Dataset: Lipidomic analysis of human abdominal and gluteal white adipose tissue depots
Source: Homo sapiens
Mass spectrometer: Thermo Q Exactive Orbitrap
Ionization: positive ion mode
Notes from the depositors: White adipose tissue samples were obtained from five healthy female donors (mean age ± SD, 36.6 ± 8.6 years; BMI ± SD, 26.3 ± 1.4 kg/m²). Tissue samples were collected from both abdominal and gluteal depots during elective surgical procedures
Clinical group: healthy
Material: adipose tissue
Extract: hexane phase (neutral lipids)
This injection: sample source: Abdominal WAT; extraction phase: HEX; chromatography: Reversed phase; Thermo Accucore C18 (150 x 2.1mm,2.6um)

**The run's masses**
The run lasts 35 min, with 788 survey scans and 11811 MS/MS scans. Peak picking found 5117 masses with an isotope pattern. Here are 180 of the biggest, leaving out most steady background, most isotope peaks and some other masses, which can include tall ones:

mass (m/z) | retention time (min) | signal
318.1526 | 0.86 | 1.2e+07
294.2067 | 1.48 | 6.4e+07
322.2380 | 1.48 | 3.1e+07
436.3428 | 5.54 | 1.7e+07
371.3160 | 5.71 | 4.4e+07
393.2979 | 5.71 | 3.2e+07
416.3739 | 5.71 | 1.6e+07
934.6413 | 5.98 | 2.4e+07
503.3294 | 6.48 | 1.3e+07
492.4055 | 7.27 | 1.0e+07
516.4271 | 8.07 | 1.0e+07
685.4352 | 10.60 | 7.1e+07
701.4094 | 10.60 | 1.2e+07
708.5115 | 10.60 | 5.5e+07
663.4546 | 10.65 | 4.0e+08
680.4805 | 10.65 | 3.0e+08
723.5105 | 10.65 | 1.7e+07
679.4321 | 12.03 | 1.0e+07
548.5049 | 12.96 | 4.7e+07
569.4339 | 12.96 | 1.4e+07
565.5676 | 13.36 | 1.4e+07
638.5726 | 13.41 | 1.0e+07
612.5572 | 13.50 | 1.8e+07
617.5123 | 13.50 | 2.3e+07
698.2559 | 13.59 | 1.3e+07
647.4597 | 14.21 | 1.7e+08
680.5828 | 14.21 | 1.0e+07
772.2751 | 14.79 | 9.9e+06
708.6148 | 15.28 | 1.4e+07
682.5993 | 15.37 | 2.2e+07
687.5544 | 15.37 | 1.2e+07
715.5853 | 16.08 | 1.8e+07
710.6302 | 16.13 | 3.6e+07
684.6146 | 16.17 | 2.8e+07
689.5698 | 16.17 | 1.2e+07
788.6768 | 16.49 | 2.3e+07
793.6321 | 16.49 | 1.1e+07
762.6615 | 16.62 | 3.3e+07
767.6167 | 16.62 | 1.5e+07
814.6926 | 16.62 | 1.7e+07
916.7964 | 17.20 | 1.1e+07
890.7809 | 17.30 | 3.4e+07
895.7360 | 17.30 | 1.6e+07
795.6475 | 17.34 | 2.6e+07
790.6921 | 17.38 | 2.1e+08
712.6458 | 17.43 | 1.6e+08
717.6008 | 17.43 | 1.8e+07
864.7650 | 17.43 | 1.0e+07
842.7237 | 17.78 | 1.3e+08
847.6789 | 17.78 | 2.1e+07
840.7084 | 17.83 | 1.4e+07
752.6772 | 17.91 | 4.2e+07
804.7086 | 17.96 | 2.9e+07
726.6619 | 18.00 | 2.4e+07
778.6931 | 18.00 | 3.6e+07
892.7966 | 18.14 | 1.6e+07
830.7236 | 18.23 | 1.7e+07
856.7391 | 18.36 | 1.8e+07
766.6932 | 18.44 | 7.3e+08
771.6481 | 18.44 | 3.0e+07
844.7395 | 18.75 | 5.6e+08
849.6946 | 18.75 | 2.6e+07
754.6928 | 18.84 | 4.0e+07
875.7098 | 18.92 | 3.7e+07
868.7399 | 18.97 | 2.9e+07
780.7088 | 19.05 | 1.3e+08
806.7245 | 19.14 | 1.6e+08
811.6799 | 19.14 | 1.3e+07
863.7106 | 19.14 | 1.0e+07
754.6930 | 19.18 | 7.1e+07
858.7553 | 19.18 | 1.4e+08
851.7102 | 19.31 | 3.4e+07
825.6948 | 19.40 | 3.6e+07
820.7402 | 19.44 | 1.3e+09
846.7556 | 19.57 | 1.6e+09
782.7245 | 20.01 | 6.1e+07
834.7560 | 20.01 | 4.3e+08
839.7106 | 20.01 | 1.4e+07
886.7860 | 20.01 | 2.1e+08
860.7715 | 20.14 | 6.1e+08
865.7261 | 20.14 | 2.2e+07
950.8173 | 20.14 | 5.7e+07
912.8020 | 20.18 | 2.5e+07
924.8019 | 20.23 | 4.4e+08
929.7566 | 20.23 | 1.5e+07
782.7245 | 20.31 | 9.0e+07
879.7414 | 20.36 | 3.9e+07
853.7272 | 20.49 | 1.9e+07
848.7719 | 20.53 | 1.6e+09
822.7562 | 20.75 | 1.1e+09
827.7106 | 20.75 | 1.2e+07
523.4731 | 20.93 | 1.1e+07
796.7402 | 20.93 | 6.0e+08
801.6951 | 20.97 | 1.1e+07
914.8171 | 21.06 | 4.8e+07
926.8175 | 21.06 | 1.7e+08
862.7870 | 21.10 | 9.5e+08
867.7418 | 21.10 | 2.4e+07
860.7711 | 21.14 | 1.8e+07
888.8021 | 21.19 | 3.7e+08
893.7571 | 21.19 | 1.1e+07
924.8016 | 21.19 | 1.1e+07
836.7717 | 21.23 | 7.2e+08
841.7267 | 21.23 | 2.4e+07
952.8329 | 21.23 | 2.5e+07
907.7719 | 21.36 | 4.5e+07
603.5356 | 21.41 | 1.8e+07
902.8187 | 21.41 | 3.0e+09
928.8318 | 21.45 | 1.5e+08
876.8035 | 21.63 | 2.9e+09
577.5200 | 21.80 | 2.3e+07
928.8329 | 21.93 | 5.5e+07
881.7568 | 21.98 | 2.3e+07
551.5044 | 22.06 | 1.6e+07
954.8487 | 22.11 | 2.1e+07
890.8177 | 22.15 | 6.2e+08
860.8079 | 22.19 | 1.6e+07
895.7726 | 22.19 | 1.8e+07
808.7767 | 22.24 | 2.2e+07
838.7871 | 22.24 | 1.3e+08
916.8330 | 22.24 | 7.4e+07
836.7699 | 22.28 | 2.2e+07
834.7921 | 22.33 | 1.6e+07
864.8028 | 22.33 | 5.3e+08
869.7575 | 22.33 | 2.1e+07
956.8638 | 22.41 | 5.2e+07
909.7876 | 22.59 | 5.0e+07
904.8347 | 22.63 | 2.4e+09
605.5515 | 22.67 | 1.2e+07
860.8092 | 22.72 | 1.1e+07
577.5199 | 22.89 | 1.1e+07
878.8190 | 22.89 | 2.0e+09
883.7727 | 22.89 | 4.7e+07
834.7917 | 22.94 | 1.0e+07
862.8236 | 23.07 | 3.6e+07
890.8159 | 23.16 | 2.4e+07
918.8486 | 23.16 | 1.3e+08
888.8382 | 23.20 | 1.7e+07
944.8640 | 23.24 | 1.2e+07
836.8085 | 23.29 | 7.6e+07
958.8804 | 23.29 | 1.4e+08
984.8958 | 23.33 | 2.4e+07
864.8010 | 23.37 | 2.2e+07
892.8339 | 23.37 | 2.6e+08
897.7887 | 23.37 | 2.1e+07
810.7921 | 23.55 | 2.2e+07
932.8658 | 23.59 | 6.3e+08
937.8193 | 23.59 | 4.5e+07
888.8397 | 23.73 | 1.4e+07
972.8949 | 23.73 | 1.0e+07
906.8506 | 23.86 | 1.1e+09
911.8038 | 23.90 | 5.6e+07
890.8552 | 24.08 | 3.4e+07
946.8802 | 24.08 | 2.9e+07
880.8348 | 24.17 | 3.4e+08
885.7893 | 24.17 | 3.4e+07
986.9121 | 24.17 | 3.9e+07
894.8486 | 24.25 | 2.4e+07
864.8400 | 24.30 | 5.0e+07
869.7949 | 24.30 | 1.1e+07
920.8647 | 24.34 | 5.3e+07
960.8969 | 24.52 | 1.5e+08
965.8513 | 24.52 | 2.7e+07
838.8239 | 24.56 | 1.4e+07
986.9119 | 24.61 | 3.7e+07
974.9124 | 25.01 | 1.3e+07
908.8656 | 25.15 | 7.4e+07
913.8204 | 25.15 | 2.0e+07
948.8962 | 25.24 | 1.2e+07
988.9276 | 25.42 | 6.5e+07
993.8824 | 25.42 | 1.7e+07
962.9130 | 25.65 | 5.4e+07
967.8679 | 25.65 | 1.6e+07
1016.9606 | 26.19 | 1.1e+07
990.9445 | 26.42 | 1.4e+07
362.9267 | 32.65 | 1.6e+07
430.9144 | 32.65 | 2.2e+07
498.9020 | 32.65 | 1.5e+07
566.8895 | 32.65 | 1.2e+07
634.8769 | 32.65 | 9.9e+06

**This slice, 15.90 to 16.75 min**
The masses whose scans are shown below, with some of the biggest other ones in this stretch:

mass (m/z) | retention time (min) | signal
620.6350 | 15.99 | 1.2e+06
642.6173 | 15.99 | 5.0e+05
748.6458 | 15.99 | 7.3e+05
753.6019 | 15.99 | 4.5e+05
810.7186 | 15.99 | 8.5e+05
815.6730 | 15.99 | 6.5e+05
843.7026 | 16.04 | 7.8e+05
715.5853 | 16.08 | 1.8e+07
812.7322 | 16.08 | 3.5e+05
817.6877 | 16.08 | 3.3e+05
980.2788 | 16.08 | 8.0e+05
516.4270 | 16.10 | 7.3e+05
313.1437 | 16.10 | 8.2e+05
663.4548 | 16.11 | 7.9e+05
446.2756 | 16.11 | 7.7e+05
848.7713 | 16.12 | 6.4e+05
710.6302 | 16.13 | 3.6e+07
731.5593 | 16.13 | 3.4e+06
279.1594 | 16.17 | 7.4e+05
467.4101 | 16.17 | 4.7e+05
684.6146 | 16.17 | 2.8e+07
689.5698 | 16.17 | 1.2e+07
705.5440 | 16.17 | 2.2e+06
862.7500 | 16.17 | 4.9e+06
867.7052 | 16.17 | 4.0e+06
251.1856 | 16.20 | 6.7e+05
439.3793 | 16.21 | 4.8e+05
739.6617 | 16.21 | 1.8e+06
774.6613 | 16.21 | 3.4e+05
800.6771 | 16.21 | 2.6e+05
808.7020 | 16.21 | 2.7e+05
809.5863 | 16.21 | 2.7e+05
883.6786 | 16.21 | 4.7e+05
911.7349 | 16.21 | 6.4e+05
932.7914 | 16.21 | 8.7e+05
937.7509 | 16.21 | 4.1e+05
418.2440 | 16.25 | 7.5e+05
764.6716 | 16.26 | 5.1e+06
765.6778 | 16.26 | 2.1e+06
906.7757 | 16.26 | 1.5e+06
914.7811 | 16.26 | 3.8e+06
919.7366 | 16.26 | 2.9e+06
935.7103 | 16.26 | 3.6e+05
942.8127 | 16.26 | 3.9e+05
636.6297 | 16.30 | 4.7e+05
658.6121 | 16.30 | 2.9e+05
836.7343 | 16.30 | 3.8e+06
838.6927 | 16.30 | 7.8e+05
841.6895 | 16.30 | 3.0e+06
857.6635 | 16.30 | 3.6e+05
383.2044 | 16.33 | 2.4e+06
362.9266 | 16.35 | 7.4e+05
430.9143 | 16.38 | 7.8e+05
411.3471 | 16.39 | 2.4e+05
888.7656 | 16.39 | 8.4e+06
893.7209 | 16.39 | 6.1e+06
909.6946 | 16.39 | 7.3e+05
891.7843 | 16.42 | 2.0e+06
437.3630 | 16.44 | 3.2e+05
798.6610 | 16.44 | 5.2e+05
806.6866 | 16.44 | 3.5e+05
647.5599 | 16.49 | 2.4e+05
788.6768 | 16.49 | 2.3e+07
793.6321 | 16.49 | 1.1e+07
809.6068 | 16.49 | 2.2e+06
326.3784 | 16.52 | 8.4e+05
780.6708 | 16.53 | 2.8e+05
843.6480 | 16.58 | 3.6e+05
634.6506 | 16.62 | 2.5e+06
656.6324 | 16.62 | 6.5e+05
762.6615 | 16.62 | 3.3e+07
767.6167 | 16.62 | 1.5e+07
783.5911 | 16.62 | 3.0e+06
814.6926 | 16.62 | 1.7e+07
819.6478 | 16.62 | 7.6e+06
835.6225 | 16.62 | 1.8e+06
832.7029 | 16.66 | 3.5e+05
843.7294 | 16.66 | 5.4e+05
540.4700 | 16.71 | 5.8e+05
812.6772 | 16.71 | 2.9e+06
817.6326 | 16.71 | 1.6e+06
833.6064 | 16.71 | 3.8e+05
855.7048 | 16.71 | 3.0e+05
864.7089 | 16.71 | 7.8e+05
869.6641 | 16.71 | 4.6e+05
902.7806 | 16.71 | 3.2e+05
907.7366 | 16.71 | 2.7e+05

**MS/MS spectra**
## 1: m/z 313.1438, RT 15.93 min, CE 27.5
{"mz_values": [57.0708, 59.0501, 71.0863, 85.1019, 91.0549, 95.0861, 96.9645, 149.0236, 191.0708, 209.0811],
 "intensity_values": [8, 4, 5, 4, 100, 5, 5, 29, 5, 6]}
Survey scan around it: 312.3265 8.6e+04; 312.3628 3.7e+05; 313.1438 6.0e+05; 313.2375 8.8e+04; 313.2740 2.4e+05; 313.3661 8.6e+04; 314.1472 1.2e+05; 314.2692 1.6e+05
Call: Benzyl butyl phthalate, CCCCOC(=O)c1ccccc1C(=O)OCc1ccccc1 or a close isomer (C19H20O4, [M+H]+). Confidence 0.90.
Annotated peaks: 209.0811 C11H13O4+; 191.0708 C11H11O3+; 149.0236 C8H5O3+; 95.0861 C7H11+; 91.0549 C7H7+; 85.1019 C6H13+; 71.0863 C5H11+; 59.0501 C3H7O+; 57.0708 C4H9+

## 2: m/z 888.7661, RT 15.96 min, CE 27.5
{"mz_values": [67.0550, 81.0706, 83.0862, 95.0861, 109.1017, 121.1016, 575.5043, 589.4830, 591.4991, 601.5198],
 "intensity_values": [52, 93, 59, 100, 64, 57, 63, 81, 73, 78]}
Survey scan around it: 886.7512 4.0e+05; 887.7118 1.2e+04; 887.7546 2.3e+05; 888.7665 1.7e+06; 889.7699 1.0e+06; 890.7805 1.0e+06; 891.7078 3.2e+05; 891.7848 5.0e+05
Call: Ion formula probably C55H102NO7+.
Annotated peaks: 601.5198 C39H69O4+; 591.4991 C37H67O5+; 575.5043 C37H67O4+; 109.1017 C8H13+; 95.0861 C7H11+; 83.0862 C6H11+; 81.0706 C6H9+; 67.0550 C5H7+

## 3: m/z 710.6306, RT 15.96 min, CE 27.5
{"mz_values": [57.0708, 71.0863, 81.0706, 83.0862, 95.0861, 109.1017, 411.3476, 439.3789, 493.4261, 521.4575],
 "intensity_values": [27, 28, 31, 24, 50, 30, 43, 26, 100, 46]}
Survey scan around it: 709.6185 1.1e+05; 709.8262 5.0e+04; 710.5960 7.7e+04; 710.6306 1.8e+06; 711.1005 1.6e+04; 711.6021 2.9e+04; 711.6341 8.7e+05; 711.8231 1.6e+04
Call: Level 3: TG 40:1 | C43H80O6 | [M+NH4]+.
Annotated peaks: 521.4575 C33H61O4+; 493.4261 C31H57O4+; 439.3789 C27H51O4+; 411.3476 C25H47O4+; 109.1017 C8H13+; 95.0861 C7H11+; 83.0862 C6H11+; 81.0706 C6H9+; 71.0863 C5H11+; 57.0708 C4H9+

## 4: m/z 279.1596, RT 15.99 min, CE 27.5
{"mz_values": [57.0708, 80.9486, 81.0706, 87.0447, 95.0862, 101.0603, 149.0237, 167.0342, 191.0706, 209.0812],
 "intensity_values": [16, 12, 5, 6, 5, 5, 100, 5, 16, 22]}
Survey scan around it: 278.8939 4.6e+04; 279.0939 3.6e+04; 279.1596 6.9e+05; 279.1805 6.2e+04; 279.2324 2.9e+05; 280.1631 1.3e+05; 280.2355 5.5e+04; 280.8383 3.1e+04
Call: C16H23O4+; most likely C16H22O4 as [M+H]+. No structure assigned. Confidence 0.97. Likely class: Benzene and substituted derivatives.
Annotated peaks: 209.0812 C11H13O4+ loss of C5H10; 191.0706 C11H11O3+ loss of C5H12O; 167.0342 C8H7O4+; 149.0237 C8H5O3+; 101.0603 C5H9O2+; 95.0862 C7H11+; 87.0447 C4H7O2+; 81.0706 C6H9+; 57.0708 C4H9+
Structure candidates for C16H22O4 [M+H]+, most likely first: 2-O-pentan-2-yl 1-O-propyl benzene-1,2-dicarboxylate, CCCOC(=O)c1ccccc1C(=O)OC(C)CCC 6%; Dibutyl phthalate, CCCCOC(=O)c1ccccc1C(=O)OCCCC 4%; Diisobutyl phthalate, CC(C)COC(=O)c1ccccc1C(=O)OCC(C)C 3%; none of these 87%

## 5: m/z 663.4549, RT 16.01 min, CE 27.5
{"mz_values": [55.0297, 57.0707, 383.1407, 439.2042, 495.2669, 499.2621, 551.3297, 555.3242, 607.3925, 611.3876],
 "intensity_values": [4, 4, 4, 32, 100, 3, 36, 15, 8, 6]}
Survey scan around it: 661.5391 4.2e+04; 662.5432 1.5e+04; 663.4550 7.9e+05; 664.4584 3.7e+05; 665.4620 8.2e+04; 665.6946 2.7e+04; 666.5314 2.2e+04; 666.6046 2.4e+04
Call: [M+H]+, C42H63O4P, CC(C)(C)c1ccc(OP(=O)(Oc2ccc(C(C)(C)C)cc2C(C)(C)C)Oc2ccc(C(C)(C)C)cc2C(C)(C)C)c(C(C)(C)C)c1, Tris(2,4-di-tert-butylphenyl)phosphate [level 2] Stereochemistry is not determined. Class: Organic acids and derivatives > Organic phosphoric acids and derivatives.
Annotated peaks: 607.3925 C38H56O4P+ loss of C4H8; 551.3297 C34H48O4P+; 495.2669 C30H40O4P+; 439.2042 C26H32O4P+

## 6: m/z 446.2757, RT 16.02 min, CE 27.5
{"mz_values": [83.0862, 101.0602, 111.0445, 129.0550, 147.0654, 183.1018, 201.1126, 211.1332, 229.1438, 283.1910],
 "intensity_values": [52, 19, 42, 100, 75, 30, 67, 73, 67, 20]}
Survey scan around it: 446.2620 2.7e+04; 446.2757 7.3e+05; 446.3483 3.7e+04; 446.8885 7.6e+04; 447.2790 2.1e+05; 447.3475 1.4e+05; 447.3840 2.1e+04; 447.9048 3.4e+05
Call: C22H40NO8+; most likely C22H36O8 as [M+NH4]+. No structure assigned. Confidence 0.92.
Annotated peaks: 283.1910 C16H27O4+; 229.1438 C12H21O4+; 211.1332 C12H19O3+; 201.1126 C10H17O4+; 183.1018 C10H15O3+; 147.0654 C6H11O4+; 129.0550 C6H9O3+; 111.0445 C6H7O2+; 101.0602 C5H9O2+; 83.0862 C6H11+
Structure candidates for C22H36O8 [M+NH4]+, most likely first: O=C1CCCCC(=O)OCCCCOC(=O)CCCCC(=O)OCCCCCCO1 (in silico) 9%; CC1(C)COC(=O)CCCCC(=O)OCC(C)(C)COC(=O)CCCCC(=O)OC1 4%; O=C1CCCCCCC(=O)OCCCCOC(=O)CCCCC(=O)OCCCCO1 (in silico) 3%; none of these 84%

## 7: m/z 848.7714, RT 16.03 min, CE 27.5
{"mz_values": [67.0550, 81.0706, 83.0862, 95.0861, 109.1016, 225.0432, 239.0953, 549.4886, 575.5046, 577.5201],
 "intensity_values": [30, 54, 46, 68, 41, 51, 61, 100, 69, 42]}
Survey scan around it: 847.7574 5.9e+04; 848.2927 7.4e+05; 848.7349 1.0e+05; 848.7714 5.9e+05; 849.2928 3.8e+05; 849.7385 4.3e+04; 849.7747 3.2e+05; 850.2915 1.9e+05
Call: C53H102NO6+; most likely C53H98O6 as [M+NH4]+. No structure assigned. Confidence 0.99.
Annotated peaks: 577.5201 C37H69O4+; 575.5046 C37H67O4+; 549.4886 C35H65O4+; 109.1016 C8H13+; 95.0861 C7H11+; 83.0862 C6H11+; 81.0706 C6H9+; 67.0550 C5H7+

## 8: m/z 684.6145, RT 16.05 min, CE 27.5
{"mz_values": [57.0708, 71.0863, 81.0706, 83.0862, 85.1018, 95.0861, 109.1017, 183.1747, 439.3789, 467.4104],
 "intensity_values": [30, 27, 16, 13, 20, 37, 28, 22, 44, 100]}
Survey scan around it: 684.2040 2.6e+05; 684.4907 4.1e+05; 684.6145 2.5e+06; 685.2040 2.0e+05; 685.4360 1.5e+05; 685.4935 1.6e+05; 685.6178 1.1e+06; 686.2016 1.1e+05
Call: triacylglycerol; TG 38:0; C41H78O6; [M+NH4]+.
Annotated peaks: 467.4104 C29H55O4+; 439.3789 C27H51O4+; 183.1747 C12H23O+; 109.1017 C8H13+; 95.0861 C7H11+; 85.1018 C6H13+; 83.0862 C6H11+; 81.0706 C6H9+; 71.0863 C5H11+; 57.0708 C4H9+

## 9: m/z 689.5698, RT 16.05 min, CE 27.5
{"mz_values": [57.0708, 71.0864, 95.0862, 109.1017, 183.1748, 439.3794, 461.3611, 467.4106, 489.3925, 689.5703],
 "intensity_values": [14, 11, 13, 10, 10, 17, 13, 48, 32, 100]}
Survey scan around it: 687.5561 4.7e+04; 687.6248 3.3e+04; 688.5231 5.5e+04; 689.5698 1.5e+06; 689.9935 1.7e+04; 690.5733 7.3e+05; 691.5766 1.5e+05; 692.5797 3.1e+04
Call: Appears at about the same time as scan 8, and together they fit one molecule, C41H78O6, as [M+NH4]+ there and [M+Na]+ here. So this ion is probably C41H78NaO6+.
Annotated peaks: 689.5703 precursor; 489.3925 C29H54NaO4+; 461.3611 C27H50NaO4+; 183.1748 C12H23O+; 109.1017 C8H13+; 95.0862 C7H11+; 71.0864 C5H11+; 57.0708 C4H9+

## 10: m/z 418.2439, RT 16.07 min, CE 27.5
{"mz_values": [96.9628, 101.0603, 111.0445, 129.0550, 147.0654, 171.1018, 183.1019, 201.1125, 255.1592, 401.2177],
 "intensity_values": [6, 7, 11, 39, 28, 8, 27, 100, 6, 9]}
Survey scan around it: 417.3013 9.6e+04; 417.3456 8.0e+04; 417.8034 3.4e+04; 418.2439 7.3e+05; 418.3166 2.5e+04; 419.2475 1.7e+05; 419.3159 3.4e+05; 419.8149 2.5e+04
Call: Composition C20H36NO8+; not identified further. Confidence 1.00.
Annotated peaks: 401.2177 C20H33O8+ loss of NH3; 201.1125 C10H17O4+; 183.1019 C10H15O3+; 171.1018 C9H15O3+; 147.0654 C6H11O4+; 129.0550 C6H9O3+; 111.0445 C6H7O2+; 101.0603 C5H9O2+

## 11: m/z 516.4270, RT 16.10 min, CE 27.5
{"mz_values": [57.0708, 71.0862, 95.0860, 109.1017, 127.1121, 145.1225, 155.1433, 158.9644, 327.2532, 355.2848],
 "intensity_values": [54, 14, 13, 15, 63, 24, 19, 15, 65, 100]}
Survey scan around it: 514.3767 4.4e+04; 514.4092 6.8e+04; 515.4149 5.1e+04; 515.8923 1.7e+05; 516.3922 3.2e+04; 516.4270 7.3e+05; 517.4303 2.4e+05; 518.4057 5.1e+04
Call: C29H58NO6+; most likely C29H54O6 as [M+NH4]+. No structure assigned. Confidence 0.99.
Annotated peaks: 355.2848 C21H39O4+; 155.1433 C10H19O+; 145.1225 C8H17O2+; 127.1121 C8H15O+; 109.1017 C8H13+; 95.0860 C7H11+; 71.0862 C5H11+; 57.0708 C4H9+

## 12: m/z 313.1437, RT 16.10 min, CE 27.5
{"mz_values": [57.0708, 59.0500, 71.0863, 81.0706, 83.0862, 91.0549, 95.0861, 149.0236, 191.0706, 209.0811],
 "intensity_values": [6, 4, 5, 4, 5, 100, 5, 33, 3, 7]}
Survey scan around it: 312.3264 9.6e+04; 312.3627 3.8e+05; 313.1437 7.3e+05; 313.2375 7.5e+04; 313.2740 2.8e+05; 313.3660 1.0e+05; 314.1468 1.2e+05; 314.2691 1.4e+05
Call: Benzyl butyl phthalate, CCCCOC(=O)c1ccccc1C(=O)OCc1ccccc1 or a close isomer (C19H20O4, [M+H]+). Confidence 0.91. Likely class: Benzene and substituted derivatives.
Annotated peaks: 209.0811 C11H13O4+; 149.0236 C8H5O3+; 95.0861 C7H11+; 91.0549 C7H7+; 83.0862 C6H11+; 81.0706 C6H9+; 71.0863 C5H11+; 57.0708 C4H9+

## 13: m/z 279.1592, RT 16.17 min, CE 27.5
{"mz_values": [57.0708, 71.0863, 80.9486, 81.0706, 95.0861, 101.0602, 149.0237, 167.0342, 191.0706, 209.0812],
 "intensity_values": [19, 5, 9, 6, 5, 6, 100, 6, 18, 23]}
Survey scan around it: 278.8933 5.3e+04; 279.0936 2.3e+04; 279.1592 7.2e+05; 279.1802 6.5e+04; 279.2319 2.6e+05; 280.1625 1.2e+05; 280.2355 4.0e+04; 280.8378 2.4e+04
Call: C16H23O4+; most likely C16H22O4 as [M+H]+. No structure assigned. Confidence 0.97. Likely class: Benzene and substituted derivatives.
Annotated peaks: 209.0812 C11H13O4+ loss of C5H10; 191.0706 C11H11O3+ loss of C5H12O; 167.0342 C8H7O4+; 149.0237 C8H5O3+; 101.0602 C5H9O2+; 95.0861 C7H11+; 81.0706 C6H9+; 71.0863 C5H11+; 57.0708 C4H9+
Structure candidates for C16H22O4 [M+H]+, most likely first: 2-O-pentan-2-yl 1-O-propyl benzene-1,2-dicarboxylate, CCCOC(=O)c1ccccc1C(=O)OC(C)CCC 6%; Dibutyl phthalate, CCCCOC(=O)c1ccccc1C(=O)OCCCC 4%; Diisobutyl phthalate, CC(C)COC(=O)c1ccccc1C(=O)OCC(C)C 3%; none of these 87%

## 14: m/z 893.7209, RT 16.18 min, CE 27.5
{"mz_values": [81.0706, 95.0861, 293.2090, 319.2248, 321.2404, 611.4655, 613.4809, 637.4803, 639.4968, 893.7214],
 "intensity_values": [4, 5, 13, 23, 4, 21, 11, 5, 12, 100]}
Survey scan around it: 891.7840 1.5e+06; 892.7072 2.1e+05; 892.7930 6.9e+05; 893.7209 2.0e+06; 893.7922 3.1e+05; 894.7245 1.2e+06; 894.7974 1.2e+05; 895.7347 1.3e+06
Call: This mass peaks at the same time as that of scan 2, and the two masses fit one molecule, C55H98O7, as [M+NH4]+ there and [M+Na]+ here. That would make the ion C55H98NaO7+.
Annotated peaks: 893.7214 precursor; 639.4968 C39H68NaO5+; 611.4655 C37H64NaO5+; 319.2248 C18H32NaO3+; 95.0861 C7H11+; 81.0706 C6H9+

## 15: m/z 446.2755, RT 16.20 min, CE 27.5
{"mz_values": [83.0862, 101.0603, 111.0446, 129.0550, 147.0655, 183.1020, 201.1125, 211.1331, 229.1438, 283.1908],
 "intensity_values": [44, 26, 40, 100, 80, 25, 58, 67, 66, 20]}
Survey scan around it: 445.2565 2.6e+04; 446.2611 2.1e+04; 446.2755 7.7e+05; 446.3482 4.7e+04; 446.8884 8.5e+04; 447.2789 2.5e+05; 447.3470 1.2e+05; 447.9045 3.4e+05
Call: C22H40NO8+; most likely C22H36O8 as [M+NH4]+. No structure assigned. Confidence 0.92.
Annotated peaks: 283.1908 C16H27O4+; 229.1438 C12H21O4+; 211.1331 C12H19O3+; 201.1125 C10H17O4+; 183.1020 C10H15O3+; 147.0655 C6H11O4+; 129.0550 C6H9O3+; 111.0446 C6H7O2+; 101.0603 C5H9O2+; 83.0862 C6H11+
Structure candidates for C22H36O8 [M+NH4]+, most likely first: O=C1CCCCC(=O)OCCCCOC(=O)CCCCC(=O)OCCCCCCO1 (in silico) 9%; CC1(C)COC(=O)CCCCC(=O)OCC(C)(C)COC(=O)CCCCC(=O)OC1 4%; O=C1CCCCCCC(=O)OCCCCOC(=O)CCCCC(=O)OCCCCO1 (in silico) 3%; none of these 84%

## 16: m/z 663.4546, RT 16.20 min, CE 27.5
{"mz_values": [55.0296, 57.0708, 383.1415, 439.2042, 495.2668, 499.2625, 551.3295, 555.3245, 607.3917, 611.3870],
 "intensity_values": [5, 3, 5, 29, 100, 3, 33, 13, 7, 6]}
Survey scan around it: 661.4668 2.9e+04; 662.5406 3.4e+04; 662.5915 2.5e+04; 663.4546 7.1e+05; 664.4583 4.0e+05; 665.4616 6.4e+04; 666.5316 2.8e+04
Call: Level 2: Tris(2,4-di-tert-butylphenyl)phosphate | C42H63O4P | [M+H]+ | CC(C)(C)c1ccc(OP(=O)(Oc2ccc(C(C)(C)C)cc2C(C)(C)C)Oc2ccc(C(C)(C)C)cc2C(C)(C)C)c(C(C)(C)C)c1. Compound class: Organic acids and derivatives > Organic phosphoric acids and derivatives.
Annotated peaks: 551.3295 C34H48O4P+; 495.2668 C30H40O4P+; 439.2042 C26H32O4P+; 383.1415 C22H24O4P+

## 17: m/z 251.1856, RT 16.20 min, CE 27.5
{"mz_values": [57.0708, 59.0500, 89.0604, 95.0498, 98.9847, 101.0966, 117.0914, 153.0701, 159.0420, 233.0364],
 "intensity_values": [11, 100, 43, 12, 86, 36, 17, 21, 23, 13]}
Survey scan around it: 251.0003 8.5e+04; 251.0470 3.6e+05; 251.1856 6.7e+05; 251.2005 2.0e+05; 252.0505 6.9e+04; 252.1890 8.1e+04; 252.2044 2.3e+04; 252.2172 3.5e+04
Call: C12H27O5+; most likely C12H26O5 as [M+H]+. No structure assigned. Confidence 0.96.
Annotated peaks: 117.0914 C6H13O2+; 101.0966 C6H13O+; 95.0498 C6H7O+; 89.0604 C4H9O2+; 59.0500 C3H7O+; 57.0708 C4H9+

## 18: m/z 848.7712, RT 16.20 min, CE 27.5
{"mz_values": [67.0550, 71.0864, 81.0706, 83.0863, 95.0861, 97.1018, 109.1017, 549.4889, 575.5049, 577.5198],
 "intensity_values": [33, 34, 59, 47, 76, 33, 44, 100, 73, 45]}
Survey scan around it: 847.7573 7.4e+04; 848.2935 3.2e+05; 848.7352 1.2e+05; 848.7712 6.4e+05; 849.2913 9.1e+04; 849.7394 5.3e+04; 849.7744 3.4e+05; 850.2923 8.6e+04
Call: Composition C53H102NO6+; not identified further. Confidence 1.00. Likely class: Glycerolipids.
Annotated peaks: 577.5198 C37H69O4+; 575.5049 C37H67O4+; 549.4889 C35H65O4+; 109.1017 C8H13+; 97.1018 C7H13+; 95.0861 C7H11+; 83.0863 C6H11+; 81.0706 C6H9+; 71.0864 C5H11+; 67.0550 C5H7+

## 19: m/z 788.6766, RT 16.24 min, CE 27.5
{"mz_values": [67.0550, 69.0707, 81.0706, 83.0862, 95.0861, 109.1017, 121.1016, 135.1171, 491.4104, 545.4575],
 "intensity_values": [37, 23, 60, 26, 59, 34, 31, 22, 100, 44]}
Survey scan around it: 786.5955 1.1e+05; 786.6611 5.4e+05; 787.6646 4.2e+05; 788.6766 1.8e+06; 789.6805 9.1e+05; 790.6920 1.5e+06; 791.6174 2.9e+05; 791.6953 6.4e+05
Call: triacylglycerol; TG 46:4; C49H86O6; [M+NH4]+.
Annotated peaks: 545.4575 C35H61O4+; 491.4104 C31H55O4+; 109.1017 C8H13+; 95.0861 C7H11+; 83.0862 C6H11+; 81.0706 C6H9+; 69.0707 C5H9+; 67.0550 C5H7+

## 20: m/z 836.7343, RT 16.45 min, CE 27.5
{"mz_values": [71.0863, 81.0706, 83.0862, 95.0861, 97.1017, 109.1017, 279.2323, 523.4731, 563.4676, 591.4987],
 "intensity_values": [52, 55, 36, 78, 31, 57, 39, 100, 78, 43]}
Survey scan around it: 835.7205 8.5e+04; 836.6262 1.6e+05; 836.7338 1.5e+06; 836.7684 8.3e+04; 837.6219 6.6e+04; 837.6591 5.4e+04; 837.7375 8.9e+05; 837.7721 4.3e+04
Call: Ion formula probably C51H98NO7+.
Annotated peaks: 523.4731 C33H63O4+; 279.2323 C18H31O2+; 109.1017 C8H13+; 97.1017 C7H13+; 95.0861 C7H11+; 83.0862 C6H11+; 81.0706 C6H9+; 71.0863 C5H11+

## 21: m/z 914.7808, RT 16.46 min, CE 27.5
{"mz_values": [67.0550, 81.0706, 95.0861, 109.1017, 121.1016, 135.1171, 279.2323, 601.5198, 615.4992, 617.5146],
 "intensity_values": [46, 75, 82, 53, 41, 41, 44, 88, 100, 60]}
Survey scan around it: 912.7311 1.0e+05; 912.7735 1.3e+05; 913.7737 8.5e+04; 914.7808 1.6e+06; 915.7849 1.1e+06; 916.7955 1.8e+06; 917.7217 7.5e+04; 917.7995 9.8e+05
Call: Ion formula probably C57H104NO7+.
Annotated peaks: 615.4992 C39H67O5+; 279.2323 C18H31O2+; 109.1017 C8H13+; 95.0861 C7H11+; 81.0706 C6H9+; 67.0550 C5H7+

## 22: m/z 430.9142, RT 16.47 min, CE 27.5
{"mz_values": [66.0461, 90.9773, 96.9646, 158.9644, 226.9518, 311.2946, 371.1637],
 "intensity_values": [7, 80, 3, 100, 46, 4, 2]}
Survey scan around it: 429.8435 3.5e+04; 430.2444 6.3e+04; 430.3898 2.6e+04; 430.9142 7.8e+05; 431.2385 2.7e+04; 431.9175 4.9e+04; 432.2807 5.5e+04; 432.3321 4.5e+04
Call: Reads as salt cluster ion. Confidence 0.84.

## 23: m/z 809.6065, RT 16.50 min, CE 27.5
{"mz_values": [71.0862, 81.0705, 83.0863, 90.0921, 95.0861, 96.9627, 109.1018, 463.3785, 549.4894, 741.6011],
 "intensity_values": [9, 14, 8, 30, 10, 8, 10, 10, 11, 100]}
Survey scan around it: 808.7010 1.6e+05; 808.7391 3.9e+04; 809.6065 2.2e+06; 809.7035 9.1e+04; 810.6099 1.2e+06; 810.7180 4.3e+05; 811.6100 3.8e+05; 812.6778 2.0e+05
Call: This mass peaks at the same time as that of scan 19, and together they fit one molecule, C49H86O6, as [M+NH4]+ there and [M+K]+ here. That would make the ion C49H86KO6+.

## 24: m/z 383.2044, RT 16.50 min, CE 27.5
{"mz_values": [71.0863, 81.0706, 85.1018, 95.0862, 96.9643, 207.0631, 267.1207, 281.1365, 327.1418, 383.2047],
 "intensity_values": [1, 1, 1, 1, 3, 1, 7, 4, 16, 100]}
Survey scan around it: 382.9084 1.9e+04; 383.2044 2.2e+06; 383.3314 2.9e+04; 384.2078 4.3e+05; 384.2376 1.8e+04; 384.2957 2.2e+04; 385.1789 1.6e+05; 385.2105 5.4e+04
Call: Composition C18H32NaO7+; not identified further.

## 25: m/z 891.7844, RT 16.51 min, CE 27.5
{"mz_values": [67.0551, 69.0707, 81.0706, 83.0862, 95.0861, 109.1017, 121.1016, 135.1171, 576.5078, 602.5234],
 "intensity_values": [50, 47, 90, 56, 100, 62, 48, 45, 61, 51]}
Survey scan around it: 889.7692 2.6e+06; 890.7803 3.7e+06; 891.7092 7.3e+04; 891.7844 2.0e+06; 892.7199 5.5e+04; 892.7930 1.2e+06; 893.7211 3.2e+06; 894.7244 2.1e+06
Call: Ion formula probably C55H104NO7+.

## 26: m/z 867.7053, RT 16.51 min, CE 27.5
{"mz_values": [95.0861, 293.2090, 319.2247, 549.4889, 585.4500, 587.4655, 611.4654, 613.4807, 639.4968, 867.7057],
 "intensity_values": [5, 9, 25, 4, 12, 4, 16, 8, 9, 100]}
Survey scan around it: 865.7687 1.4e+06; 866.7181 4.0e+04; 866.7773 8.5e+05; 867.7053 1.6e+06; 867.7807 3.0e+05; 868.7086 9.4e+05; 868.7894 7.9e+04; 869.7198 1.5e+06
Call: Composition C53H96NaO7+; not identified further. Confidence 0.94. Likely class: Glycerolipids.
Annotated peaks: 867.7057 precursor; 639.4968 C39H68NaO5+; 611.4654 C37H64NaO5+; 587.4655 C35H64NaO5+; 585.4500 C35H62NaO5+; 95.0861 C7H11+

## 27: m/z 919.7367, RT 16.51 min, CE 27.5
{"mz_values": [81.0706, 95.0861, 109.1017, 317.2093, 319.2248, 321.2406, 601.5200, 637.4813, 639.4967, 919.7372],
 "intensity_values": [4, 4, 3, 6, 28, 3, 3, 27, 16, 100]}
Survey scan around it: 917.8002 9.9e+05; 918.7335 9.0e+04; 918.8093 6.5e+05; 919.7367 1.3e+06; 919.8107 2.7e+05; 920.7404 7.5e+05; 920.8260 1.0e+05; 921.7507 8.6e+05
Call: Elutes with scan 21, and the two masses fit one molecule, C57H100O7, as [M+NH4]+ there and [M+Na]+ here. So this ion is probably C57H100NaO7+.
Annotated peaks: 919.7372 precursor; 637.4813 C39H66NaO5+; 321.2406 C18H34NaO3+; 317.2093 C18H30NaO3+; 109.1017 C8H13+; 95.0861 C7H11+; 81.0706 C6H9+

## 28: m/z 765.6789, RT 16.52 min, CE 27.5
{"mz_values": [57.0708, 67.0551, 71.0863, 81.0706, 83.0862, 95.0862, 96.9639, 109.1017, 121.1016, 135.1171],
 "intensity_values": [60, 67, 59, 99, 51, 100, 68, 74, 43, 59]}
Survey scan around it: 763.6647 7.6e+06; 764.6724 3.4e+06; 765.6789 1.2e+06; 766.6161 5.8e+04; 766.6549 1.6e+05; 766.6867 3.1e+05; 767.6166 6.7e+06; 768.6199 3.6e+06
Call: By mass alone: 109.1017 C8H13+, 95.0862 C7H11+, 83.0862 C6H11+, 81.0706 C6H9+, 71.0863 C5H11+, 67.0551 C5H7+.

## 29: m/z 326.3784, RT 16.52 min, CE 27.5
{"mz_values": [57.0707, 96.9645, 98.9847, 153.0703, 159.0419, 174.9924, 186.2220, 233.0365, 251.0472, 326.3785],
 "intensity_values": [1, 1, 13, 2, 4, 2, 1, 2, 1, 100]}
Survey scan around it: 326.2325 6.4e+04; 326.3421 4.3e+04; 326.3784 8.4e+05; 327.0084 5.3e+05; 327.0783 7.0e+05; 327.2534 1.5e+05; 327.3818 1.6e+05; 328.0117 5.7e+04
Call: Ion formula probably C22H48N+.

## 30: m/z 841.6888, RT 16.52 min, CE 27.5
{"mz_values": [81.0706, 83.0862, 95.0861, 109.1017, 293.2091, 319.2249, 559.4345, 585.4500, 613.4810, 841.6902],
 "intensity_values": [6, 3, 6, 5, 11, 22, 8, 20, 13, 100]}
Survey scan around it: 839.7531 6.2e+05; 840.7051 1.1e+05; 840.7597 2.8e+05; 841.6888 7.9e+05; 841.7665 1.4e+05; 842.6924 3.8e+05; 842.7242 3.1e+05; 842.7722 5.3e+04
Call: Comes out with scan 20, and together they fit one molecule, C51H94O7, as [M+NH4]+ there and [M+Na]+ here. The ion is then C51H94NaO7+.
Annotated peaks: 841.6902 precursor; 585.4500 C35H62NaO5+; 559.4345 C33H60NaO5+; 319.2249 C18H32NaO3+; 109.1017 C8H13+; 95.0861 C7H11+; 83.0862 C6H11+; 81.0706 C6H9+

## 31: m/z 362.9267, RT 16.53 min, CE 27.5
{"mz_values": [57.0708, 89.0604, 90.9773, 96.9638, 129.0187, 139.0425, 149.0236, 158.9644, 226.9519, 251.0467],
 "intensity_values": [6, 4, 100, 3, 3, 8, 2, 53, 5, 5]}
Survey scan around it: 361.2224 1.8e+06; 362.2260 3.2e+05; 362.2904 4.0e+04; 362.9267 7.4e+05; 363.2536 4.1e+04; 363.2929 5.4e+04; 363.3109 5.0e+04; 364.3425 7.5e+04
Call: Reads as salt cluster ion. Confidence 0.94.

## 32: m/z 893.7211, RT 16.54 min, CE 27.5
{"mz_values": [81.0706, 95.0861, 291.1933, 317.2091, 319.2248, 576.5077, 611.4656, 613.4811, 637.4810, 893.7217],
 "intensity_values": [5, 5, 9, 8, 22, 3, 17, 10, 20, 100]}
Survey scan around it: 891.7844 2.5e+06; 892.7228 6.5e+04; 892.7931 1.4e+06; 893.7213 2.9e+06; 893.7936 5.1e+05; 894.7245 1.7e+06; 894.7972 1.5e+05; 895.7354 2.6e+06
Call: This mass peaks at the same time as that of scan 2, and the two masses fit one molecule, C55H98O7, as [M+NH4]+ there and [M+Na]+ here. The ion is then C55H98NaO7+.

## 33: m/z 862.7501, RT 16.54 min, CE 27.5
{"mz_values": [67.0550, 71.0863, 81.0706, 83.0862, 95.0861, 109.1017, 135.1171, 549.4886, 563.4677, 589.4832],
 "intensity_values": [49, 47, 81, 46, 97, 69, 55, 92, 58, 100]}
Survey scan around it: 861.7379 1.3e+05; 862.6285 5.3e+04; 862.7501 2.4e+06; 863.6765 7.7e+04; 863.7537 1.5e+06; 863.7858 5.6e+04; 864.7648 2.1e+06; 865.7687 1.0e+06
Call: Elutes with scan 26, and the two masses fit one molecule, C53H96O7, as [M+Na]+ there and [M+NH4]+ here. So this ion is probably C53H100NO7+.
Annotated peaks: 549.4886 C35H65O4+; 109.1017 C8H13+; 95.0861 C7H11+; 83.0862 C6H11+; 81.0706 C6H9+; 71.0863 C5H11+; 67.0550 C5H7+

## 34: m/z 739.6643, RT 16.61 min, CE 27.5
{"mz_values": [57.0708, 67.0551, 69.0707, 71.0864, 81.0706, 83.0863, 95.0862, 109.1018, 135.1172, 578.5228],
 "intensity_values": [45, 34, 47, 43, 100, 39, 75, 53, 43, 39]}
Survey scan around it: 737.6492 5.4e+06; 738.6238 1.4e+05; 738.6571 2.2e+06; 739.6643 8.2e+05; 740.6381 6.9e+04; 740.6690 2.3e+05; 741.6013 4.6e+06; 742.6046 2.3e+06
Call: By mass alone: 109.1018 C8H13+, 95.0862 C7H11+, 83.0863 C6H11+, 81.0706 C6H9+, 71.0864 C5H11+, 69.0707 C5H9+, 67.0551 C5H7+.

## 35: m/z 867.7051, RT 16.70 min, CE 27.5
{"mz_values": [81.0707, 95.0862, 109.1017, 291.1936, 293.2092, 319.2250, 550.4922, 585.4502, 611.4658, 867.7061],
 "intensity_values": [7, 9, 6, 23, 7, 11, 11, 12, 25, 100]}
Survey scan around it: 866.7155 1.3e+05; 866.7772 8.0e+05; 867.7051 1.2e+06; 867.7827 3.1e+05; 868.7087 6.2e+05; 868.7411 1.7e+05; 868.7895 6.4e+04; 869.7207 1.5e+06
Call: Ion formula probably C53H96NaO7+.
Annotated peaks: 867.7061 precursor; 611.4658 C37H64NaO5+; 585.4502 C35H62NaO5+; 319.2250 C18H32NaO3+; 293.2092 C16H30NaO3+; 291.1936 C16H28NaO3+; 109.1017 C8H13+; 95.0862 C7H11+; 81.0707 C6H9+

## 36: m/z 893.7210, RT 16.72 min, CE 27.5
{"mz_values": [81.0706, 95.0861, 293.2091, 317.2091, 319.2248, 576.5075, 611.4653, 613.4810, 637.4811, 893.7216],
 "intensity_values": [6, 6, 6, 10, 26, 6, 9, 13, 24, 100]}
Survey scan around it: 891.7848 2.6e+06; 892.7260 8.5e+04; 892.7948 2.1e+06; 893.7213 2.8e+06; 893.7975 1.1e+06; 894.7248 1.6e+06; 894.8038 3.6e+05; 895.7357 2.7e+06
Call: This mass peaks at the same time as that of scan 2, and the two masses fit one molecule, C55H98O7, as [M+NH4]+ there and [M+Na]+ here. The ion is then C55H98NaO7+.

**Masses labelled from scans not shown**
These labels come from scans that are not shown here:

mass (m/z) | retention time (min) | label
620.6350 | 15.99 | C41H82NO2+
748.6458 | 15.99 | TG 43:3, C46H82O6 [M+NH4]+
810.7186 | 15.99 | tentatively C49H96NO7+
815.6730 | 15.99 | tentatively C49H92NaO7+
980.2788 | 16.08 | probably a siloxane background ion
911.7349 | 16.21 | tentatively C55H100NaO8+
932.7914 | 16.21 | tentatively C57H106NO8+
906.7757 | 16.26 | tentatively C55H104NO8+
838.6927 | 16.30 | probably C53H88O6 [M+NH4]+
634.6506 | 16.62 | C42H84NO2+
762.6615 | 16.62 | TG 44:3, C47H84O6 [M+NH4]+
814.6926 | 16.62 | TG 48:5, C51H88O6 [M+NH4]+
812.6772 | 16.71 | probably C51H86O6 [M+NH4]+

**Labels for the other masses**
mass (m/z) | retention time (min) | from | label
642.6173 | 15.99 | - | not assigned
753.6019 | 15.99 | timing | probably [M+Na]+ of the molecule that gives 748.6458 (TG 43:3)
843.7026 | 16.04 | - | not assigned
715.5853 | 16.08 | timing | probably [M+Na]+ of the molecule that gives 710.6302 (TG 40:1)
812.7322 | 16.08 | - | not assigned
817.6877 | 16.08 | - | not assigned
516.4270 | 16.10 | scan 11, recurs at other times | probably C29H54O6 [M+NH4]+ (perhaps background, or a peak's tail)
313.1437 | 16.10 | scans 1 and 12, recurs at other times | Benzyl butyl phthalate or an isomer, C19H20O4 [M+H]+, usually a lab contaminant (perhaps background, or a peak's tail)
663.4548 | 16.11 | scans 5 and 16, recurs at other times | putatively Tris(2,4-di-tert-butylphenyl)phosphate, C42H63O4P [M+H]+, usually a lab contaminant (perhaps background, or a peak's tail)
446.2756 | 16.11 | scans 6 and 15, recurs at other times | probably C22H36O8 [M+NH4]+ (perhaps background, or a peak's tail)
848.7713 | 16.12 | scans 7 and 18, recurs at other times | probably C53H98O6 [M+NH4]+ (perhaps background, or a peak's tail)
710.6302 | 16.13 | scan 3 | TG 40:1, C43H80O6 [M+NH4]+
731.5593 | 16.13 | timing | probably [M+K]+ of the molecule that gives 710.6302 (TG 40:1)
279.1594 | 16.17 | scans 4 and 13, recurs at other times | probably C16H22O4 [M+H]+ (perhaps background, or a peak's tail)
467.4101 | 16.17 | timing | probably an in-source fragment of the molecule that gives 684.6146 (TG 38:0)
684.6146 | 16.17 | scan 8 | TG 38:0, C41H78O6 [M+NH4]+
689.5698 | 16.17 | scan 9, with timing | probably [M+Na]+ of the molecule that gives 684.6146 (TG 38:0)
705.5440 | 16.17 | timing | probably [M+K]+ of the molecule that gives 684.6146 (TG 38:0)
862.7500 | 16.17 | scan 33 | C53H100NO7+, which with 867.7052 and 883.6786 fits [M+NH4]+ of C53H96O7
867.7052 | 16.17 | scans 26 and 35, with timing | probably [M+Na]+ of the molecule that gives 862.7500 (C53H96O7)
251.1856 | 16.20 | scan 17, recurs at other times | probably C12H26O5 [M+H]+ (perhaps background, or a peak's tail)
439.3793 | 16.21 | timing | probably an in-source fragment of the molecule that gives 710.6302 (TG 40:1)
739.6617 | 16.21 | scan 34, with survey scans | probably an isotope peak of 736.6457
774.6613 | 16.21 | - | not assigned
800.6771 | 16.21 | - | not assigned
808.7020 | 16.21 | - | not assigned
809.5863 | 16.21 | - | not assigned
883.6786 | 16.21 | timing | probably [M+K]+ of the molecule that gives 862.7500 (C53H96O7)
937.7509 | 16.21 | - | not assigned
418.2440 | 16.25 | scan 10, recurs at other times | C20H36NO8+ (perhaps background, or a peak's tail)
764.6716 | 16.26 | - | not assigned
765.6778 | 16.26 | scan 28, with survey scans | probably an isotope peak of 764.6716
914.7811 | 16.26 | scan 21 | tentatively C57H104NO7+
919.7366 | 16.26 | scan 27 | tentatively C57H100NaO7+
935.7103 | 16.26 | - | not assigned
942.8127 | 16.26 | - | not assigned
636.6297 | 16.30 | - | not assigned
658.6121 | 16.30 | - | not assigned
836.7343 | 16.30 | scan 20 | tentatively C51H98NO7+, which with 841.6895 and 857.6635 fits [M+NH4]+ of C51H94O7
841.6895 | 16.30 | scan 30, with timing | probably [M+Na]+ of the molecule that gives 836.7343 (tentatively C51H94O7)
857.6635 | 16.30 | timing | probably [M+K]+ of the molecule that gives 836.7343 (tentatively C51H94O7)
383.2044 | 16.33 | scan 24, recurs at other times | probably C18H32NaO7+ (perhaps background, or a peak's tail)
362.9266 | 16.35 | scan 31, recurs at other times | probably a salt cluster ion (perhaps background, or a peak's tail)
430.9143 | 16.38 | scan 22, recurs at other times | probably a salt cluster ion (perhaps background, or a peak's tail)
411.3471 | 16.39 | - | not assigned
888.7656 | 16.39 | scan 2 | tentatively C55H102NO7+, which with 893.7209 and 909.6946 fits [M+NH4]+ of C55H98O7
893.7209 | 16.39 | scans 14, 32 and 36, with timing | probably [M+Na]+ of the molecule that gives 888.7656 (tentatively C55H98O7)
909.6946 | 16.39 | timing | probably [M+K]+ of the molecule that gives 888.7656 (tentatively C55H98O7)
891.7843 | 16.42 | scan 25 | perhaps an isotope peak of C55H104NO7+
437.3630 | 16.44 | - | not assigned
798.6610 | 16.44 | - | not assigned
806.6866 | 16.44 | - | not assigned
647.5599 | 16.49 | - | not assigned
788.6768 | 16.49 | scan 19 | TG 46:4, C49H86O6 [M+NH4]+
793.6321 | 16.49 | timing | probably [M+Na]+ of the molecule that gives 788.6768 (TG 46:4)
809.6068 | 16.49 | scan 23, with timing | probably [M+K]+ of the molecule that gives 788.6768 (TG 46:4)
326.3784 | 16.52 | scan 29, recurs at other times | tentatively C22H48N+ (perhaps background, or a peak's tail)
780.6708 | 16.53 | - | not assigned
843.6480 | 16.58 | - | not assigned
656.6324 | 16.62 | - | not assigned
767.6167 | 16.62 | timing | probably [M+Na]+ of the molecule that gives 762.6615 (TG 44:3)
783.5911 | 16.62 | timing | probably [M+K]+ of the molecule that gives 762.6615 (TG 44:3)
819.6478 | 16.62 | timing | probably [M+Na]+ of the molecule that gives 814.6926 (TG 48:5)
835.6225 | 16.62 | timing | probably [M+K]+ of the molecule that gives 814.6926 (TG 48:5)
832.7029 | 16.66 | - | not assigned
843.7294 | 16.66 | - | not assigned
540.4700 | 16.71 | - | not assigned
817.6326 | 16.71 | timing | probably [M+Na]+ of the molecule that gives 812.6772 (C51H86O6)
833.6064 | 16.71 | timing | probably [M+K]+ of the molecule that gives 812.6772 (C51H86O6)
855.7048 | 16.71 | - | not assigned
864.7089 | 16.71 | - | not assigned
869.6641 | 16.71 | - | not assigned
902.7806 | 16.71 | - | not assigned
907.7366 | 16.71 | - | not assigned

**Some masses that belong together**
- At 15.99 min, 2 masses probably come from one molecule, TG 43:3 (C46H82O6): 748.6458 [M+NH4]+ and 753.6019 [M+Na]+.
- At 16.13 min, 4 masses probably come from one molecule, TG 40:1 (C43H80O6): 710.6302 [M+NH4]+, 715.5853 [M+Na]+, 731.5593 [M+K]+ and 439.3793 fragment.
- At 16.17 min, 4 masses probably come from one molecule, TG 38:0 (C41H78O6): 684.6146 [M+NH4]+, 689.5698 [M+Na]+, 705.5440 [M+K]+ and 467.4101 fragment.
- At 16.17 min, 3 masses probably come from one molecule, C53H96O7: 862.7500 [M+NH4]+, 867.7052 [M+Na]+ and 883.6786 [M+K]+.
- At 16.30 min, 3 masses probably come from one molecule, C51H94O7: 836.7343 [M+NH4]+, 841.6895 [M+Na]+ and 857.6635 [M+K]+.
- At 16.39 min, 3 masses probably come from one molecule, C55H98O7: 888.7656 [M+NH4]+, 893.7209 [M+Na]+ and 909.6946 [M+K]+.
- At 16.49 min, 3 masses probably come from one molecule, TG 46:4 (C49H86O6): 788.6768 [M+NH4]+, 793.6321 [M+Na]+ and 809.6068 [M+K]+.
- At 16.62 min, 3 masses probably come from one molecule, TG 44:3 (C47H84O6): 762.6615 [M+NH4]+, 767.6167 [M+Na]+ and 783.5911 [M+K]+.
- At 16.62 min, 3 masses probably come from one molecule, TG 48:5 (C51H88O6): 814.6926 [M+NH4]+, 819.6478 [M+Na]+ and 835.6225 [M+K]+.
- At 16.71 min, 3 masses probably come from one molecule, C51H86O6: 812.6772 [M+NH4]+, 817.6326 [M+Na]+ and 833.6064 [M+K]+.